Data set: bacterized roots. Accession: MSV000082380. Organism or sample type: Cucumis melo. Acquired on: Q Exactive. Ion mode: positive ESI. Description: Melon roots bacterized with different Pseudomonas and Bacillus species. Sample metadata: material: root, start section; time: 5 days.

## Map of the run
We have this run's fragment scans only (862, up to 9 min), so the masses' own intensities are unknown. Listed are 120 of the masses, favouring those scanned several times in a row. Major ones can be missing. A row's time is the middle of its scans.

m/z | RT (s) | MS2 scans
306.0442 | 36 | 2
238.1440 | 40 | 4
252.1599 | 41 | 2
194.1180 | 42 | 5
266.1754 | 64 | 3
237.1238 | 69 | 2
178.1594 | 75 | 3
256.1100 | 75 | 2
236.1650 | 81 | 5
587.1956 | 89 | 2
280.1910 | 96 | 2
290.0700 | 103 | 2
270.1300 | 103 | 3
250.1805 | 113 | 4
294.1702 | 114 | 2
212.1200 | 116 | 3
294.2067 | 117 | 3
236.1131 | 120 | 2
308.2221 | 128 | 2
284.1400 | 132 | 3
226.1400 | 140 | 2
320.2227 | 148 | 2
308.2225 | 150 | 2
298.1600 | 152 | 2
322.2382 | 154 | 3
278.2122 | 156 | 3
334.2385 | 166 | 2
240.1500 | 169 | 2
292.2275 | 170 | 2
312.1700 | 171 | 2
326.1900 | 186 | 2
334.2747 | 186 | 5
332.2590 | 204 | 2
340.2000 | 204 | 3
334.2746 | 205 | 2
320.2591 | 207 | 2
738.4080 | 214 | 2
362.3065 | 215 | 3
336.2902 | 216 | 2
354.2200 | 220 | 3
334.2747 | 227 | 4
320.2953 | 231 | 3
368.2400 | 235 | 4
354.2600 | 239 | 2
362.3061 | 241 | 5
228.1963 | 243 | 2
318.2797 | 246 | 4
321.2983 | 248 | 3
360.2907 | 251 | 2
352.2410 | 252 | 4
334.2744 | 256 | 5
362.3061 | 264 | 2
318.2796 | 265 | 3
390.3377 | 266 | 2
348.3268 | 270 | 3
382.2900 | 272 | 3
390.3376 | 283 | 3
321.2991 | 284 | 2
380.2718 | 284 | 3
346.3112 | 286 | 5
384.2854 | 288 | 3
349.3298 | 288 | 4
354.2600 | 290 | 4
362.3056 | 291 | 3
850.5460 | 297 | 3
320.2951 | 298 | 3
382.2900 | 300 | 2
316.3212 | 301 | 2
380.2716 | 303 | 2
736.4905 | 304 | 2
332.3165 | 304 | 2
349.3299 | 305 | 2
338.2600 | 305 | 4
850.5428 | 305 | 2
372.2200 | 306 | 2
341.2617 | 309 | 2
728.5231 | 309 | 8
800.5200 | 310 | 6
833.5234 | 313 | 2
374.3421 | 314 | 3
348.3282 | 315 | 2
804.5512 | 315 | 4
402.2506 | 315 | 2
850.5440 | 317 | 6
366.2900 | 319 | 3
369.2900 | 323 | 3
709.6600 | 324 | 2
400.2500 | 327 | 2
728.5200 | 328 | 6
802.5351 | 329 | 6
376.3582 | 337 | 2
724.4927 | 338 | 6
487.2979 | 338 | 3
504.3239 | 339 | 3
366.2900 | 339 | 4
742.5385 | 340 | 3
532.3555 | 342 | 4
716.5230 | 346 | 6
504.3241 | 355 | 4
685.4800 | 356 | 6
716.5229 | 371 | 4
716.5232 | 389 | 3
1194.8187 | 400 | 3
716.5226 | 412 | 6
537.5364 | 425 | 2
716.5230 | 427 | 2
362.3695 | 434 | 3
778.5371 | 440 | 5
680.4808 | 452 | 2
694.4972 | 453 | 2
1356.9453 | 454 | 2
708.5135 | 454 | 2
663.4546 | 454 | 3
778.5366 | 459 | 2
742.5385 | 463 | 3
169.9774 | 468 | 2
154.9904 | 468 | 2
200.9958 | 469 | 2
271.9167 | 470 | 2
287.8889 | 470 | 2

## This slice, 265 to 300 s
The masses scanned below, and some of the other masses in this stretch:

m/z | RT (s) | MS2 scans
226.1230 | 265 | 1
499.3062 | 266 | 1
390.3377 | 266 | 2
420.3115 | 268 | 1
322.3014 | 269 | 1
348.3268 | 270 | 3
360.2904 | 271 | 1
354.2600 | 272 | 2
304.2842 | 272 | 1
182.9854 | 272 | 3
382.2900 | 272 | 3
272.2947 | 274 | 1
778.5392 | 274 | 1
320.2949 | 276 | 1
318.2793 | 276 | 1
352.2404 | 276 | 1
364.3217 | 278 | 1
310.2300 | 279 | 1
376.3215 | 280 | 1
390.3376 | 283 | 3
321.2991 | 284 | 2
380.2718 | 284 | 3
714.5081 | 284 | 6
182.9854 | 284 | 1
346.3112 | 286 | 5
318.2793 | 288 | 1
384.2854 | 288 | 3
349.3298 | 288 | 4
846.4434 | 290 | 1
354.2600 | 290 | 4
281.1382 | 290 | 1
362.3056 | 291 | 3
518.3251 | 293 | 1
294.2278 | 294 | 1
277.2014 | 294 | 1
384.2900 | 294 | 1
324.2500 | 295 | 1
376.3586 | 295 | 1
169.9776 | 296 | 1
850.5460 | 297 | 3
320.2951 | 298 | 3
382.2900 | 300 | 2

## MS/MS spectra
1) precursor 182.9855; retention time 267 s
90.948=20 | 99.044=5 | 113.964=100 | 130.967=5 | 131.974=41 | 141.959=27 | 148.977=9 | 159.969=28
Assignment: Likely inorganic or metal-containing ion. Estimated probability 0.80.

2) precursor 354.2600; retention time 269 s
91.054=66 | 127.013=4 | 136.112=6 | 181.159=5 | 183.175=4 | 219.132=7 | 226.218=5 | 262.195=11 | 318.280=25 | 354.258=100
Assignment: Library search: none. Formula: undetermined. Low-mass fragments fit 136.112 C9H14N+, 91.054 C7H7+. Possible markers: 91.054 (benzyl or tropylium).

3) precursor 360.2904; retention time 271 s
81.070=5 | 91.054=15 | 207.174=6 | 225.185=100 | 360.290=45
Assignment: The ion is C23H38NO2+. Estimated probability 0.95. Likely class: Benzene and substituted derivatives.
Peak formulas, by exact mass: 81.070 = C6H9+ | 91.054 = C7H7+ | 207.174 = C14H23O+ (C9H15NO lost) | 225.185 = C14H25O2+ (C9H13N lost) | 360.290 = C23H38NO2+ (precursor)

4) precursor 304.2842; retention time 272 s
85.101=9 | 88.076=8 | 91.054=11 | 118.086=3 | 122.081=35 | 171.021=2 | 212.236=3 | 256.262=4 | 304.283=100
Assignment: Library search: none. Tentative formulas, best first: C17H38NO3+ 0.69. Assuming C17H38NO3+: assigned product ions: 212.236 C14H30N+, 122.081 C4H12NO3+, 118.086 C5H12NO2+, 91.054 C7H7+, 88.076 C4H10NO+, 85.101 C6H13+.

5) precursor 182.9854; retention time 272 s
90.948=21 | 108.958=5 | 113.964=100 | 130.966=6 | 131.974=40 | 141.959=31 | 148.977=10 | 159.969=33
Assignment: Likely inorganic or metal-containing ion. Estimated probability 0.80.

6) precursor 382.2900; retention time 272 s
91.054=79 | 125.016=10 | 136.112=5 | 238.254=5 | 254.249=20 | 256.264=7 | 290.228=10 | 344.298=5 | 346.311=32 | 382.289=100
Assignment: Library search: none. Formula: undetermined. Low-mass fragments fit 136.112 C9H14N+, 91.054 C7H7+. Possible markers: 91.054 (benzyl or tropylium).

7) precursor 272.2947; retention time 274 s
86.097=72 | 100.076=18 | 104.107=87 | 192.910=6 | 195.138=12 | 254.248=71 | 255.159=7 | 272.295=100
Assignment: The ion is C17H38NO+. Estimated probability 0.93.
Peak formulas, by exact mass: 86.097 = C5H12N+ (C12H26O lost) | 104.107 = C5H14NO+ (C12H24 lost) | 272.295 = C17H38NO+ (precursor)

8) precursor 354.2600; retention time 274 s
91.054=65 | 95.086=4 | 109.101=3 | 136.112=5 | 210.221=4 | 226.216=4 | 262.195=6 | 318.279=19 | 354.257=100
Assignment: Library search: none. Formula: undetermined. Low-mass fragments fit 136.112 C9H14N+, 95.086 C7H11+, 91.054 C7H7+. Possible markers: 91.054 (benzyl or tropylium).

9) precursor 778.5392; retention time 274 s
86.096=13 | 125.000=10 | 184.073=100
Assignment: C44H77NO8P+; most likely C44H76NO8P as [M+H]+. No structure assigned. Estimated probability 0.97. Likely class: Glycerophospholipids.
Peak formulas, by exact mass: 86.096 = C5H12N+ | 125.000 = C2H6O4P+ | 184.073 = C5H15NO4P+

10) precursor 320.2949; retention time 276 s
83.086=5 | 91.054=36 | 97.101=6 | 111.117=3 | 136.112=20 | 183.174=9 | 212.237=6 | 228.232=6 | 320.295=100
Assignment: C21H38NO+; most likely C21H38NO as [M]+. No structure assigned. Estimated probability 0.71. Likely class: Benzene and substituted derivatives.
Peak formulas, by exact mass: 83.086 = C6H11+ | 91.054 = C7H7+ | 97.101 = C7H13+ | 111.117 = C8H15+ | 136.112 = C9H14N+ (C12H24O lost) | 183.174 = C12H23O+ (C9H15N lost) | 212.237 = C14H30N+ (C7H8O lost) | 228.232 = C14H30NO+ (C7H8 lost) | 320.295 = C21H38NO+ (precursor)

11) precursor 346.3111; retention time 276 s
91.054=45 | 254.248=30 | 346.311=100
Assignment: C23H40NO+; most likely C23H40NO as [M]+. No structure assigned. Estimated probability 0.89. Likely class: Benzene and substituted derivatives.
Ranked candidates for C23H40NO [M]+: CC(=O)CCCCCCCCCCCC[N+](C)(C)Cc1ccccc1: 0.06 | CCCCCCCCCCCC(=O)CC[N+](C)(C)Cc1ccccc1 (in silico): 0.04 | CCCCCCCCC(=O)CCCCC[N+](C)(C)Cc1ccccc1 (in silico): 0.03 | something else: 0.87
Peak formulas, by exact mass: 91.054 = C7H7+ | 254.248 = C16H32NO+ (C7H8 lost) | 346.311 = C23H40NO+ (precursor)

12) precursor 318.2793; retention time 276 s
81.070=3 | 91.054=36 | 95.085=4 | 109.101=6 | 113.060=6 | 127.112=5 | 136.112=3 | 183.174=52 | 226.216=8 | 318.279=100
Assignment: The ion is C21H36NO+. Estimated probability 1.00. Likely class: Benzene and substituted derivatives.
Peak formulas, by exact mass: 81.070 = C6H9+ | 91.054 = C7H7+ | 95.085 = C7H11+ | 109.101 = C8H13+ | 127.112 = C8H15O+ (C13H21N lost) | 136.112 = C9H14N+ (C12H22O lost) | 183.174 = C12H23O+ (C9H13N lost) | 226.216 = C14H28NO+ (C7H8 lost) | 318.279 = C21H36NO+ (precursor)

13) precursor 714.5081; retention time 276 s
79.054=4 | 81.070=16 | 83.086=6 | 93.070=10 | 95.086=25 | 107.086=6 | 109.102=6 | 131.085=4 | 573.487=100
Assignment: Lipid: PE 34:3 (C39H72NO8P, [M+H]+).
Peak formulas, by exact mass: 79.054 = C6H7+ | 81.070 = C6H9+ | 83.086 = C6H11+ | 93.070 = C7H9+ | 95.086 = C7H11+ | 107.086 = C8H11+ | 109.102 = C8H13+ | 131.085 = C10H11+ | 573.487 = C37H65O4+ (C2H8NO4P lost)

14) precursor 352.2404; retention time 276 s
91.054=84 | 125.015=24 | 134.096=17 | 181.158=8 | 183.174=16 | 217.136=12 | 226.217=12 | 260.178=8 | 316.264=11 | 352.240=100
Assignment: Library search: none. Tentative formulas, best first: C20H35NO2P+ 0.11. Precursor loses HCl to 316.264. Low-mass fragments fit 134.096 C9H12N+, 91.054 C7H7+. Possible markers: 91.054 (benzyl or tropylium).

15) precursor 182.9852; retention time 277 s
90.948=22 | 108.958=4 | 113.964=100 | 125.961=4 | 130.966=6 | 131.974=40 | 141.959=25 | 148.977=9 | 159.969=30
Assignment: Reads as iron adduct ion (FeC5H7N2O2+). Estimated probability 0.91.

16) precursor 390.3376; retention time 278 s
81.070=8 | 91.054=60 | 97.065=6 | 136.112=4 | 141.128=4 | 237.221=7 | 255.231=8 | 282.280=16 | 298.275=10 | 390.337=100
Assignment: C25H44NO2+; most likely C25H44NO2 as [M]+. No structure assigned. Estimated probability 0.86.
Peak formulas, by exact mass: 81.070 = C6H9+ | 91.054 = C7H7+ | 97.065 = C6H9O+ | 136.112 = C9H14N+ | 141.128 = C9H17O+ | 237.221 = C16H29O+ (C9H15NO lost) | 255.231 = C16H31O2+ (C9H13N lost) | 282.280 = C18H36NO+ (C7H8O lost) | 298.275 = C18H36NO2+ (C7H8 lost) | 390.337 = C25H44NO2+ (precursor)

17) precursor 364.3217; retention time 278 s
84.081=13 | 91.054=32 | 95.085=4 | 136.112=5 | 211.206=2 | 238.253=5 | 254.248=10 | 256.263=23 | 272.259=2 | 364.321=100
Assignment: C23H42NO2+; most likely C23H42NO2 as [M]+. No structure assigned. Estimated probability 0.81. Likely class: Benzene and substituted derivatives.
Peak formulas, by exact mass: 84.081 = C5H10N+ | 91.054 = C7H7+ | 95.085 = C7H11+ | 136.112 = C9H14N+ | 211.206 = C14H27O+ (C9H15NO lost) | 238.253 = C16H32N+ (C7H10O2 lost) | 254.248 = C16H32NO+ (C7H10O lost) | 256.263 = C16H34NO+ (C7H8O lost) | 272.259 = C16H34NO2+ (C7H8 lost) | 364.321 = C23H42NO2+ (precursor)

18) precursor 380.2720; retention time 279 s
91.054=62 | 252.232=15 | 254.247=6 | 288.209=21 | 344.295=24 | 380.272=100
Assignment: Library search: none. Formula: undetermined. Precursor loses HCl to 344.295. Low-mass fragments fit 91.054 C7H7+. Possible markers: 91.054 (benzyl or tropylium).

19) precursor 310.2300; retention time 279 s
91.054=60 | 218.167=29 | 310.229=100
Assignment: C19H33ClN+; most likely C19H32ClN as [M+H]+. No structure assigned. Estimated probability 0.86.
Ranked candidates: N-benzyl-12-chlorododecan-1-amine, ClCCCCCCCCCCCCNCc1ccccc1 as [M+H]+: 0.08 | benzyl-(chloromethyl)-decyl-methylazanium, CCCCCCCCCC[N+](C)(CCl)Cc1ccccc1 as [M]+: 0.04 | something else: 0.88
Peak formulas, by exact mass: 91.054 = C7H7+ | 218.167 = C12H25ClN+ (C7H8 lost) | 310.229 = C19H33ClN+ (precursor)

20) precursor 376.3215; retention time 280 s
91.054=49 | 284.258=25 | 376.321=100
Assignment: The ion is C24H42NO2+. Estimated probability 1.00.
Peak formulas, by exact mass: 91.054 = C7H7+ | 284.258 = C17H34NO2+ (C7H8 lost) | 376.321 = C24H42NO2+ (precursor)

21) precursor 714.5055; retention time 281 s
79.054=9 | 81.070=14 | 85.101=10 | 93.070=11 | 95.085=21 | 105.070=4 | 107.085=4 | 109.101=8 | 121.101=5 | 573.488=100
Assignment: Level 3: PE 34:3 | C39H72NO8P | [M+H]+.
Peak formulas, by exact mass: 79.054 = C6H7+ | 81.070 = C6H9+ | 85.101 = C6H13+ | 93.070 = C7H9+ | 95.085 = C7H11+ | 105.070 = C8H9+ | 107.085 = C8H11+ | 109.101 = C8H13+ | 121.101 = C9H13+ | 573.488 = C37H65O4+ (C2H8NO4P lost)

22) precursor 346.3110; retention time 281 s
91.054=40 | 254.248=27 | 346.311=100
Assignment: C23H40NO+; most likely C23H40NO as [M]+. No structure assigned. Estimated probability 0.89. Likely class: Benzene and substituted derivatives.
Ranked candidates for C23H40NO [M]+: CC(=O)CCCCCCCCCCCC[N+](C)(C)Cc1ccccc1: 0.06 | CCCCCCCCCCCC(=O)CC[N+](C)(C)Cc1ccccc1 (in silico): 0.04 | CCCCCCCCC(=O)CCCCC[N+](C)(C)Cc1ccccc1 (in silico): 0.03 | something else: 0.87
Peak formulas, by exact mass: 91.054 = C7H7+ | 254.248 = C16H32NO+ (C7H8 lost) | 346.311 = C23H40NO+ (precursor)

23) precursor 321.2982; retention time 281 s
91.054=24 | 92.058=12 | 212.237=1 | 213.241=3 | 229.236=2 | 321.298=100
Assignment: Tentative composition C21H38NO+. The selected precursor is its M+1 isotope peak. Estimated probability 0.62.

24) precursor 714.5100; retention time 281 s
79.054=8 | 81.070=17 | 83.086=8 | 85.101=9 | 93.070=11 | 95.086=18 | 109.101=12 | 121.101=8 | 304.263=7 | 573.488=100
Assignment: Lipid: PE 34:3 (C39H72NO8P, [M+H]+).
Peak formulas, by exact mass: 79.054 = C6H7+ | 81.070 = C6H9+ | 83.086 = C6H11+ | 85.101 = C6H13+ | 93.070 = C7H9+ | 95.086 = C7H11+ | 109.101 = C8H13+ | 121.101 = C9H13+ | 304.263 = C20H34NO+ | 573.488 = C37H65O4+ (C2H8NO4P lost)

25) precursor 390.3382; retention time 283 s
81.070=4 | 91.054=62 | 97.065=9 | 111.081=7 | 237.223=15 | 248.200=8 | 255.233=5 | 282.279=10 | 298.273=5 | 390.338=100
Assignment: C25H44NO2+; most likely C25H44NO2 as [M]+. No structure assigned. Estimated probability 0.85.
Peak formulas, by exact mass: 81.070 = C6H9+ | 91.054 = C7H7+ | 97.065 = C6H9O+ | 111.081 = C7H11O+ | 248.200 = C16H26NO+ (C9H18O lost) | 255.233 = C16H31O2+ (C9H13N lost) | 282.279 = C18H36NO+ (C7H8O lost) | 298.273 = C18H36NO2+ (C7H8 lost) | 390.338 = C25H44NO2+ (precursor)

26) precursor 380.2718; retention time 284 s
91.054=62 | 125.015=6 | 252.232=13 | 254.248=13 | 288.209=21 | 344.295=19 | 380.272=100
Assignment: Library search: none. Formula: undetermined. Precursor loses HCl to 344.295. Low-mass fragments fit 91.054 C7H7+. Possible markers: 91.054 (benzyl or tropylium).

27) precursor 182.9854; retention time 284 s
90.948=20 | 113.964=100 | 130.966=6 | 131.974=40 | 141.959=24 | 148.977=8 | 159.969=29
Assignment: Likely inorganic or metal-containing ion. Estimated probability 0.80.

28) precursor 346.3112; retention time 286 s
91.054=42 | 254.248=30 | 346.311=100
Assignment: C23H40NO+; most likely C23H40NO as [M]+. No structure assigned. Estimated probability 0.89.
Ranked candidates for C23H40NO [M]+: CC(=O)CCCCCCCCCCCC[N+](C)(C)Cc1ccccc1: 0.06 | CCCCCCCCCCCC(=O)CC[N+](C)(C)Cc1ccccc1 (in silico): 0.04 | CCCCCCCCC(=O)CCCCC[N+](C)(C)Cc1ccccc1 (in silico): 0.03 | something else: 0.87
Peak formulas, by exact mass: 91.054 = C7H7+ | 254.248 = C16H32NO+ (C7H8 lost) | 346.311 = C23H40NO+ (precursor)

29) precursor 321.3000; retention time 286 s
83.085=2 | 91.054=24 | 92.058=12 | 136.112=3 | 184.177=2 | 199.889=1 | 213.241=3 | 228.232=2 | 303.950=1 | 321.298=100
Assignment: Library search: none. Formula: undetermined. Low-mass fragments fit 136.112 C9H14N+, 91.054 C7H7+, 83.085 C6H11+. Possible markers: 91.054 (benzyl or tropylium).

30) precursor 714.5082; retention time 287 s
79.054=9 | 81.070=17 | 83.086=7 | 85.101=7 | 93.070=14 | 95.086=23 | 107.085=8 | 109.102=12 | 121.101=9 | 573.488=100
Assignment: Fragments are those of a phosphatidylethanolamine. Mass fits PE 34:3, C39H72NO8P, as [M+H]+.
Peak formulas, by exact mass: 79.054 = C6H7+ | 81.070 = C6H9+ | 83.086 = C6H11+ | 85.101 = C6H13+ | 93.070 = C7H9+ | 95.086 = C7H11+ | 107.085 = C8H11+ | 109.102 = C8H13+ | 121.101 = C9H13+ | 573.488 = C37H65O4+ (C2H8NO4P lost)

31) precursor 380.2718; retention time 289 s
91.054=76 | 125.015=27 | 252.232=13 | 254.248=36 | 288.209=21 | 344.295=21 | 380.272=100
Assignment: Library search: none. Tentative formulas, best first: C22H39NO2P+ 0.13. Precursor loses HCl to 344.295. Low-mass fragments fit 91.054 C7H7+. Possible markers: 91.054 (benzyl or tropylium).

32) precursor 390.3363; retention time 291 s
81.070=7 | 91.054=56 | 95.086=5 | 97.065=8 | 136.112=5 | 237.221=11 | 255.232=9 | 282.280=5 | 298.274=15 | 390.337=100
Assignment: C25H44NO2+; most likely C25H44NO2 as [M]+. No structure assigned. Estimated probability 0.85.
Peak formulas, by exact mass: 81.070 = C6H9+ | 91.054 = C7H7+ | 95.086 = C7H11+ | 97.065 = C6H9O+ | 136.112 = C9H14N+ | 237.221 = C16H29O+ (C9H15NO lost) | 255.232 = C16H31O2+ (C9H13N lost) | 282.280 = C18H36NO+ (C7H8O lost) | 298.274 = C18H36NO2+ (C7H8 lost) | 390.337 = C25H44NO2+ (precursor)

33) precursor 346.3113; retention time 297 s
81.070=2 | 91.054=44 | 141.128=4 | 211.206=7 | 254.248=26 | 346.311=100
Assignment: The ion is C23H40NO+. Estimated probability 1.00. Likely class: Benzene and substituted derivatives.
Peak formulas, by exact mass: 81.070 = C6H9+ | 91.054 = C7H7+ | 141.128 = C9H17O+ | 211.206 = C14H27O+ (C9H13N lost) | 254.248 = C16H32NO+ (C7H8 lost) | 346.311 = C23H40NO+ (precursor)

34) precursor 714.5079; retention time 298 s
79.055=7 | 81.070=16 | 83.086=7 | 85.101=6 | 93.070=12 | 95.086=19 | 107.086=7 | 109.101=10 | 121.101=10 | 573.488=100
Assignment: PE 34:3, C39H72NO8P, [M+H]+; phosphatidylethanolamine by its class-specific fragments.
Peak formulas, by exact mass: 79.055 = C6H7+ | 81.070 = C6H9+ | 83.086 = C6H11+ | 85.101 = C6H13+ | 93.070 = C7H9+ | 95.086 = C7H11+ | 107.086 = C8H11+ | 109.101 = C8H13+ | 121.101 = C9H13+ | 573.488 = C37H65O4+ (C2H8NO4P lost)

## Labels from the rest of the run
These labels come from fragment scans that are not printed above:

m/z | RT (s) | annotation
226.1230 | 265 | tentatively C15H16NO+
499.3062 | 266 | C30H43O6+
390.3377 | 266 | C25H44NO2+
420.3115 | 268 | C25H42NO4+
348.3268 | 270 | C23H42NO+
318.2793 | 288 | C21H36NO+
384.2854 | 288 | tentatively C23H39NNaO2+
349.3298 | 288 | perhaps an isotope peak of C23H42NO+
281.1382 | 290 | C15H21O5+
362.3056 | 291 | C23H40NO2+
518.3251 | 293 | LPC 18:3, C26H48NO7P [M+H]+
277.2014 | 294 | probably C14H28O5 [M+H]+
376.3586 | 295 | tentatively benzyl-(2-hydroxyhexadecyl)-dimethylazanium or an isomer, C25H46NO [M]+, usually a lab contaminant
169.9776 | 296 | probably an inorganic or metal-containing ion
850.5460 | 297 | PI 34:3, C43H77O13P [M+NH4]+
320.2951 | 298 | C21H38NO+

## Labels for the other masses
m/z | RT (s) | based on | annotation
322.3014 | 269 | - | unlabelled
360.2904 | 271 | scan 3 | C23H38NO2+
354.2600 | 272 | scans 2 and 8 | unlabelled
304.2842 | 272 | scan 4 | unlabelled
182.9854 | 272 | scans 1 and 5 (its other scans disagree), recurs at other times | probably an inorganic or metal-containing ion (perhaps background, or a peak's tail)
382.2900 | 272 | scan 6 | unlabelled
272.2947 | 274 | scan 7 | C17H38NO+
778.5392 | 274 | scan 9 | probably C44H76NO8P [M+H]+
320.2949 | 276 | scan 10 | probably C21H38NO [M]+
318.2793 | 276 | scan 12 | C21H36NO+
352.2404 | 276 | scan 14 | unlabelled
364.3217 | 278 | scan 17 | probably C23H42NO2 [M]+
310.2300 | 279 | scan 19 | probably C19H32ClN [M+H]+
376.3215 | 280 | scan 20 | C24H42NO2+
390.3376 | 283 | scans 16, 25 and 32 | probably C25H44NO2 [M]+
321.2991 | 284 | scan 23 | perhaps an isotope peak of C21H38NO+
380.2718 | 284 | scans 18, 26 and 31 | unlabelled
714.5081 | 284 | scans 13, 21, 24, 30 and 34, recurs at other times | PE 34:3, C39H72NO8P [M+H]+ (perhaps background, or a peak's tail)
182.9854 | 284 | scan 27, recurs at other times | probably an inorganic or metal-containing ion (perhaps background, or a peak's tail)
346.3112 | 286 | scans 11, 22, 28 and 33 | probably C23H40NO [M]+
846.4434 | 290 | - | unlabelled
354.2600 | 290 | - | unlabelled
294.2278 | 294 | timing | probably [M+NH4]+ of the molecule that gives 277.2014 (C14H28O5)
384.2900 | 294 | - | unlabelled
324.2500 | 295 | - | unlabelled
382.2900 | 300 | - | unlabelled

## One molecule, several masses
- At 294 s, 2 masses probably come from one molecule, C14H28O5: 277.2014 [M+H]+ and 294.2278 [M+NH4]+.